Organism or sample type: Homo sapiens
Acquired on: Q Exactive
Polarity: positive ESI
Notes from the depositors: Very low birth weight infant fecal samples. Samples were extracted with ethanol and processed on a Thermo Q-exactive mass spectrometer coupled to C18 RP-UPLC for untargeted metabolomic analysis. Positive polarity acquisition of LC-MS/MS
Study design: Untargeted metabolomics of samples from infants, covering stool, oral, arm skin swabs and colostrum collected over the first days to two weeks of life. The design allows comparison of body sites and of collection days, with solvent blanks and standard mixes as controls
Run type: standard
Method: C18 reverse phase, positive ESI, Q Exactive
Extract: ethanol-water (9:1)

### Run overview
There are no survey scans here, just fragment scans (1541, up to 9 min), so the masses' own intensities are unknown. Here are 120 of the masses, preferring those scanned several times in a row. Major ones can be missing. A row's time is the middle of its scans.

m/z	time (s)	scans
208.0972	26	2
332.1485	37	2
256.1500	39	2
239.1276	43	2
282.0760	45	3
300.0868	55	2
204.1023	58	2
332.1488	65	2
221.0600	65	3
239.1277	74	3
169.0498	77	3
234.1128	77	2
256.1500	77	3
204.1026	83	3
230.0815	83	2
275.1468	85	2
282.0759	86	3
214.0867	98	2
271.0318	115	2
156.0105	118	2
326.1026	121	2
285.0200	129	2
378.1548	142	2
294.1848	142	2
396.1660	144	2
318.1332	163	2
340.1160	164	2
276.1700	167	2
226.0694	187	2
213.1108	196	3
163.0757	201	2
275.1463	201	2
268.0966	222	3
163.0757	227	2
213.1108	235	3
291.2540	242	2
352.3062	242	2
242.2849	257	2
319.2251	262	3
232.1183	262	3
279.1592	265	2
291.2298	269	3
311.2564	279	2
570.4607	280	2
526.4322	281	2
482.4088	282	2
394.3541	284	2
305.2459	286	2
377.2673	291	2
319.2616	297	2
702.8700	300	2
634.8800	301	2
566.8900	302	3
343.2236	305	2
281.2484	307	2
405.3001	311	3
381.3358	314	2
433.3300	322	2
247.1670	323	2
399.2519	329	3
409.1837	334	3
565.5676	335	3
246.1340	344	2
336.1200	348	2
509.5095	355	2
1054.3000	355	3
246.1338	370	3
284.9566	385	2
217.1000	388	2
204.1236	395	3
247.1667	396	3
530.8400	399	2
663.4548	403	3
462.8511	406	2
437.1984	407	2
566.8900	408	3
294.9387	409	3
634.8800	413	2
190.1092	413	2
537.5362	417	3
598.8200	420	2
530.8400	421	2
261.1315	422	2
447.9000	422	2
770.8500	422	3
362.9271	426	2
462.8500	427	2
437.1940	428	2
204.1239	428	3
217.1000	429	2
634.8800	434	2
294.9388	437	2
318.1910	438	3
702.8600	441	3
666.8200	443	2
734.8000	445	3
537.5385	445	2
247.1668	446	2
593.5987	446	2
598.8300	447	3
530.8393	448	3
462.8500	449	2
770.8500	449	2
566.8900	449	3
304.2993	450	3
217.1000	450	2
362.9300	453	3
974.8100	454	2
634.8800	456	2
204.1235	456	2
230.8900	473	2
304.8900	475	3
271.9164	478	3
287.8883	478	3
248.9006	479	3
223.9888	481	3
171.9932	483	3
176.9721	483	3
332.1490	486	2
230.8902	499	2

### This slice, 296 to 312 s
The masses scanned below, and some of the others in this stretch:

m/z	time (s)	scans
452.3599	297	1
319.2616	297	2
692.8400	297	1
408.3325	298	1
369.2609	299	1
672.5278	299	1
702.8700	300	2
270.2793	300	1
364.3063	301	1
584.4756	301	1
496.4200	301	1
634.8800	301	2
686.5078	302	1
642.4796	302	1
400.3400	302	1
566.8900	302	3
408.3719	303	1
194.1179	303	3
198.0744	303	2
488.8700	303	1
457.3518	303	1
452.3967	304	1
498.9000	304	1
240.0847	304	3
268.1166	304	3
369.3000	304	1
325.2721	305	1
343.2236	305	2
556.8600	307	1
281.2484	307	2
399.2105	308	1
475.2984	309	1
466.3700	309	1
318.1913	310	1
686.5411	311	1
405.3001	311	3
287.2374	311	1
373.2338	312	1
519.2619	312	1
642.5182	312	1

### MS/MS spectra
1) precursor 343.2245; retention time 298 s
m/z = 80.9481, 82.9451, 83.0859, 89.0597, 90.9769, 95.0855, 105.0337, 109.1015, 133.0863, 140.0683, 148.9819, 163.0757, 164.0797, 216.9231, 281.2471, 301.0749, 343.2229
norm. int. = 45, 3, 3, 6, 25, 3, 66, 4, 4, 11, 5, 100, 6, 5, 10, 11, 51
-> Likely formula C20H32O3 ([M+Na]+, ion C20H32NaO3+). This ion alone may not settle the call.
Annotated peaks: 105.0337 C7H5O+; 163.0757 C10H11O2+; 343.2229 C20H32NaO3+ precursor

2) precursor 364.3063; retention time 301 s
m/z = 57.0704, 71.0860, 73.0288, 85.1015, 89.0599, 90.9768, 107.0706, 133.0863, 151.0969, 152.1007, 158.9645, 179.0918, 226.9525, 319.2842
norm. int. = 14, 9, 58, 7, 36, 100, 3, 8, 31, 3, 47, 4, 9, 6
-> Composition C19H42NO5+; not identified further. Some main peaks are unassigned, so the spectrum may be mixed.

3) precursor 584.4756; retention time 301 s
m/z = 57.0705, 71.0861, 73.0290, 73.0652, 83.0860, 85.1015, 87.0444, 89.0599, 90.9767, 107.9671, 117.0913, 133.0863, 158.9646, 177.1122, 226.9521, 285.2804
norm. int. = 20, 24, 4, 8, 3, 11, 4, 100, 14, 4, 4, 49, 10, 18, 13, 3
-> [M+NH4]+ of C30H62O9; a weak lead is CCCCCCCCCCCCCCOCCOCCOCCOCCOCCOCCOCCOCCO or something close to it. Likely class: Organooxygen compounds.
Annotated peaks: 57.0705 C4H9+; 71.0861 C5H11+; 73.0290 C3H5O2+; 73.0652 C4H9O+; 85.1015 C6H13+; 89.0599 C4H9O2+; 117.0913 C6H13O2+; 133.0863 C6H13O3+; 177.1122 C8H17O4+

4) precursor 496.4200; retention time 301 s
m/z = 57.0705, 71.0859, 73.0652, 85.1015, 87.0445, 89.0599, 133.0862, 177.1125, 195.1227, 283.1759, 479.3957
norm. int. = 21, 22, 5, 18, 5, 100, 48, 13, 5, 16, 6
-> [M+NH4]+ of C26H54O7; a weak lead is 3,6,9,12,15,18-Hexaoxadotriacontan-1-ol, CCCCCCCCCCCCCCOCCOCCOCCOCCOCCOCCO or something close to it.
Annotated peaks: 57.0705 C4H9+; 71.0859 C5H11+; 73.0652 C4H9O+; 85.1015 C6H13+; 87.0445 C4H7O2+; 195.1227 C8H19O5+; 283.1759 C12H27O7+; 479.3957 C26H55O7+

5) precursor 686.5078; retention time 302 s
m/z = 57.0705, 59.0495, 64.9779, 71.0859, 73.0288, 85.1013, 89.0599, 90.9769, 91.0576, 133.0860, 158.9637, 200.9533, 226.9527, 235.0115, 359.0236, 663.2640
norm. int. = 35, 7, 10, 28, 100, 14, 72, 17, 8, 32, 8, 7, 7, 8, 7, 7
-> Likely formula C34H68O12 ([M+NH4]+, ion C34H72NO12+). This scan alone may not settle the call.
Structure candidates for C34H68O12 [M+NH4]+, most likely first: CCCCCCCCCCCCCOCCOCCOCCOCCOCCOCCOCCOCCOCCOCCC(=O)O (0.14); CCCCCCCCCCCCCOCCOCCOCCOCCOCCOCCOCCOCCOCCOCCOC=O (in silico) (0.10); none of these (0.76)
Annotated peaks: 57.0705 C4H9+; 59.0495 C3H7O+; 71.0859 C5H11+; 73.0288 C3H5O2+; 85.1013 C6H13+; 89.0599 C4H9O2+; 133.0860 C6H13O3+

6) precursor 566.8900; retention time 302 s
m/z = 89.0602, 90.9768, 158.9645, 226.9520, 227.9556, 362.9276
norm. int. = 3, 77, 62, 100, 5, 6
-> Likely salt cluster ion.

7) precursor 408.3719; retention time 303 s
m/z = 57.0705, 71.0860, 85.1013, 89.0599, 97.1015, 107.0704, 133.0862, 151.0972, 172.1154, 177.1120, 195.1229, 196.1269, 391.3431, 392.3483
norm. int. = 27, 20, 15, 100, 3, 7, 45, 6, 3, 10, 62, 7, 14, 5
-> [M+NH4]+ of C22H46O5; a weak lead is 2-[2-[2-(2-tetradecoxyethoxy)ethoxy]ethoxy]ethanol, CCCCCCCCCCCCCCOCCOCCOCCOCCO or something close to it. Likely class: Organooxygen compounds. This scan alone may not settle the call.
Annotated peaks: 57.0705 C4H9+; 71.0860 C5H11+; 85.1013 C6H13+; 107.0704 C4H11O3+; 151.0972 C6H15O4+; 195.1229 C8H19O5+; 391.3431 C22H47O5+

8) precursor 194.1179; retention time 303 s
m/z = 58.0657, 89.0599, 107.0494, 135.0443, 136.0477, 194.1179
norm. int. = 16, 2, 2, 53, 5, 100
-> [M]+ of C11H16NO2; a weak lead is (4-carboxyphenyl)methyl-trimethylazanium, C[N+](C)(C)Cc1ccc(C(=O)O)cc1 or something close to it.
Structure candidates for C11H16NO2 [M]+, most likely first: (4-carboxyphenyl)methyl-trimethylazanium, C[N+](C)(C)Cc1ccc(C(=O)O)cc1 (0.40); (3-carboxyphenyl)methyl-trimethylazanium, C[N+](C)(C)Cc1cccc(C(=O)O)c1 (0.06); none of these (0.54)
Annotated peaks: 58.0657 C3H8N+; 107.0494 C7H7O+; 135.0443 C8H7O2+; 194.1179 C11H16NO2+ precursor

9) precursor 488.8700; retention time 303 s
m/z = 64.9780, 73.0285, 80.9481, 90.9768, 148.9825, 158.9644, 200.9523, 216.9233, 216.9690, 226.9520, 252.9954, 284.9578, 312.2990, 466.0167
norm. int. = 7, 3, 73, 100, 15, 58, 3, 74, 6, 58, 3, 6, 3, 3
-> Likely inorganic or metal-containing ion.

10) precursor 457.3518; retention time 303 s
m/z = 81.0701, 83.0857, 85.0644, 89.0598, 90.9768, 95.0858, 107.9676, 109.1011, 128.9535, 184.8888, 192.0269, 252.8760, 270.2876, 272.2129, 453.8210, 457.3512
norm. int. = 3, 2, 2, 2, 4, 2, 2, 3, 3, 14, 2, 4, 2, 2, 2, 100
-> Composition C24H50NaO6+; not identified further. This ion alone may not settle the call.

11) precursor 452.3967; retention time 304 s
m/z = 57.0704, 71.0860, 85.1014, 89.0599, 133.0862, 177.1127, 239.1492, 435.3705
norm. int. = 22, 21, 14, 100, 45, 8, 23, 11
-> [M+NH4]+ of C24H50O6; a weak lead is CCCCCCCCCCCCCCOCCOCCOCCOCCOCCO or something close to it. Likely class: Organooxygen compounds.
Annotated peaks: 57.0704 C4H9+; 71.0860 C5H11+; 85.1014 C6H13+; 239.1492 C10H23O6+; 435.3705 C24H51O6+

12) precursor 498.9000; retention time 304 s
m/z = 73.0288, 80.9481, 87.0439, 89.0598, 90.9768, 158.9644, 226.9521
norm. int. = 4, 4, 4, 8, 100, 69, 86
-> Likely salt cluster ion.

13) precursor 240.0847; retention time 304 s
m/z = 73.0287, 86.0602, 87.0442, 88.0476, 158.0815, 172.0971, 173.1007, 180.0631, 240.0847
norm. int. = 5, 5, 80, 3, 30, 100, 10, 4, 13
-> By mass alone: 87.0442 C4H7O2+, 73.0287 C3H5O2+. Formula candidates: C11H14NO5+ 0.13.

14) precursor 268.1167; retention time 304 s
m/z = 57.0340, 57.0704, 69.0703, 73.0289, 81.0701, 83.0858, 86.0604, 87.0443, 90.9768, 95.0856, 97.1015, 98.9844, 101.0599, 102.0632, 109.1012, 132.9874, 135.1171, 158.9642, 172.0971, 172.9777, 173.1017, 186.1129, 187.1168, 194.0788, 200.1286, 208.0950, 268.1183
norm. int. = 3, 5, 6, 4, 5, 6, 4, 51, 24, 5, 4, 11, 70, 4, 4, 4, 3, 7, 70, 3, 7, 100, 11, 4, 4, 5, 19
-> By mass alone: 87.0443 C4H7O2+, 83.0858 C6H11+, 69.0703 C5H9+. Formula candidates: C13H18NO5+ 0.15.

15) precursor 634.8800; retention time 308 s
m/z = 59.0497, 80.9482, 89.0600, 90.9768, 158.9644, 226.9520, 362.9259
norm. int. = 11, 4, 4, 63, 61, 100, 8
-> Likely salt cluster ion.

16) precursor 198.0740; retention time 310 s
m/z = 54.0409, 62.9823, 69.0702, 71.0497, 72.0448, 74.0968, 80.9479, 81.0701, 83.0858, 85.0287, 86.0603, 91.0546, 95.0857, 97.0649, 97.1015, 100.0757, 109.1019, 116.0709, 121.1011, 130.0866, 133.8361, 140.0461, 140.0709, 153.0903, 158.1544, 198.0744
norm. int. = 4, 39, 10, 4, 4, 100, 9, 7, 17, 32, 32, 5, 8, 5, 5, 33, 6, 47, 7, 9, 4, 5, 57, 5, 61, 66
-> Best ion formula, uncertain: C9H12NO4+. The call may need more than this one scan.
Annotated peaks: 69.0702 C5H9+; 71.0497 C4H7O+; 72.0448 C3H6NO+; 81.0701 C6H9+; 83.0858 C6H11+; 85.0287 C4H5O2+; 86.0603 C4H8NO+; 91.0546 C7H7+; 95.0857 C7H11+; 97.0649 C6H9O+; 100.0757 C5H10NO+; 116.0709 C5H10NO2+; 140.0709 C7H10NO2+; 198.0744 C9H12NO4+ precursor

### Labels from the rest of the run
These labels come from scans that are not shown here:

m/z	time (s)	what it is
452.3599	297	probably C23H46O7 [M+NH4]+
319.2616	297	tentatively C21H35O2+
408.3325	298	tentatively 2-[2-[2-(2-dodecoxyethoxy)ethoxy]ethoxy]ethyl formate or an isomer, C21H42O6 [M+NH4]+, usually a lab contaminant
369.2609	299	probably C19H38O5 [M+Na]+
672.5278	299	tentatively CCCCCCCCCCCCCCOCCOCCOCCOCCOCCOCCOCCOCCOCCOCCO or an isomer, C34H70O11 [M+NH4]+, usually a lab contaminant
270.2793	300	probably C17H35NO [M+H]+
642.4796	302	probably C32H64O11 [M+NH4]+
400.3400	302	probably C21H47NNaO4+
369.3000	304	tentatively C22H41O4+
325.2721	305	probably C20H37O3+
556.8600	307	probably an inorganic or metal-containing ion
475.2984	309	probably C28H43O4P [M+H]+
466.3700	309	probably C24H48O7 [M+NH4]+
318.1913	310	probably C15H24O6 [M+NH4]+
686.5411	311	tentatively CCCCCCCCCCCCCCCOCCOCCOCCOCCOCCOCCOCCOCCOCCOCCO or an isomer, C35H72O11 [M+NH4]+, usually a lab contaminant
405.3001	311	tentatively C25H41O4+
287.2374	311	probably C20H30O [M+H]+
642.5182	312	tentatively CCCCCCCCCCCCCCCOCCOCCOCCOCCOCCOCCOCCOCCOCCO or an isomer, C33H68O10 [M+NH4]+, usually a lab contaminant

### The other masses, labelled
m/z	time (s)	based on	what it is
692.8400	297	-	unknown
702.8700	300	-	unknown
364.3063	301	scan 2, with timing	probably [M+NH4]+ of the molecule that gives 369.2609 (C19H38O5)
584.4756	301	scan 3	tentatively CCCCCCCCCCCCCCOCCOCCOCCOCCOCCOCCOCCOCCO or an isomer, C30H62O9 [M+NH4]+, usually a lab contaminant
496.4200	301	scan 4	tentatively 3,6,9,12,15,18-Hexaoxadotriacontan-1-ol or an isomer, C26H54O7 [M+NH4]+, usually a lab contaminant
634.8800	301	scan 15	probably a salt cluster ion
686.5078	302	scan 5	probably C34H68O12 [M+NH4]+
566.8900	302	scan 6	probably a salt cluster ion
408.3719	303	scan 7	tentatively 2-[2-[2-(2-tetradecoxyethoxy)ethoxy]ethoxy]ethanol or an isomer, C22H46O5 [M+NH4]+, usually a lab contaminant
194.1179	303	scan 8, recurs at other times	tentatively (4-carboxyphenyl)methyl-trimethylazanium or an isomer, C11H16NO2 [M]+, usually a lab contaminant (perhaps background, or a peak's tail)
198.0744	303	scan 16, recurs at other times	tentatively C9H12NO4+ (perhaps background, or a peak's tail)
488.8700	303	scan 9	probably an inorganic or metal-containing ion
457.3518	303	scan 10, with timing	probably [M+Na]+ of the molecule that gives 452.3967 (tentatively CCCCCCCCCCCCCCOCCOCCOCCOCCOCCO or an isomer), usually a lab contaminant
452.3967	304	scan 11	tentatively CCCCCCCCCCCCCCOCCOCCOCCOCCOCCO or an isomer, C24H50O6 [M+NH4]+, usually a lab contaminant
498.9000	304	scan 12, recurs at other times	probably a salt cluster ion (perhaps background, or a peak's tail)
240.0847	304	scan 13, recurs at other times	unknown (perhaps background, or a peak's tail)
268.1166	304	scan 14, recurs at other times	unknown (perhaps background, or a peak's tail)
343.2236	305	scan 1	probably C20H32O3 [M+Na]+
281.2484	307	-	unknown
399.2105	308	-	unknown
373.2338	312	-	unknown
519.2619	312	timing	probably [M+2Na-H]+ of the molecule that gives 475.2984 (C28H43O4P)

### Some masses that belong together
- At 299 s, 2 masses probably come from one molecule, C19H38O5: 369.2609 [M+Na]+ and 364.3063 [M+NH4]+.
- At 304 s, 2 masses probably come from one molecule, tentatively CCCCCCCCCCCCCCOCCOCCOCCOCCOCCO or an isomer (C24H50O6), usually a lab contaminant: 452.3967 [M+NH4]+ and 457.3518 [M+Na]+.
- At 309 s, 2 masses probably come from one molecule, C28H43O4P: 475.2984 [M+H]+ and 519.2619 [M+2Na-H]+.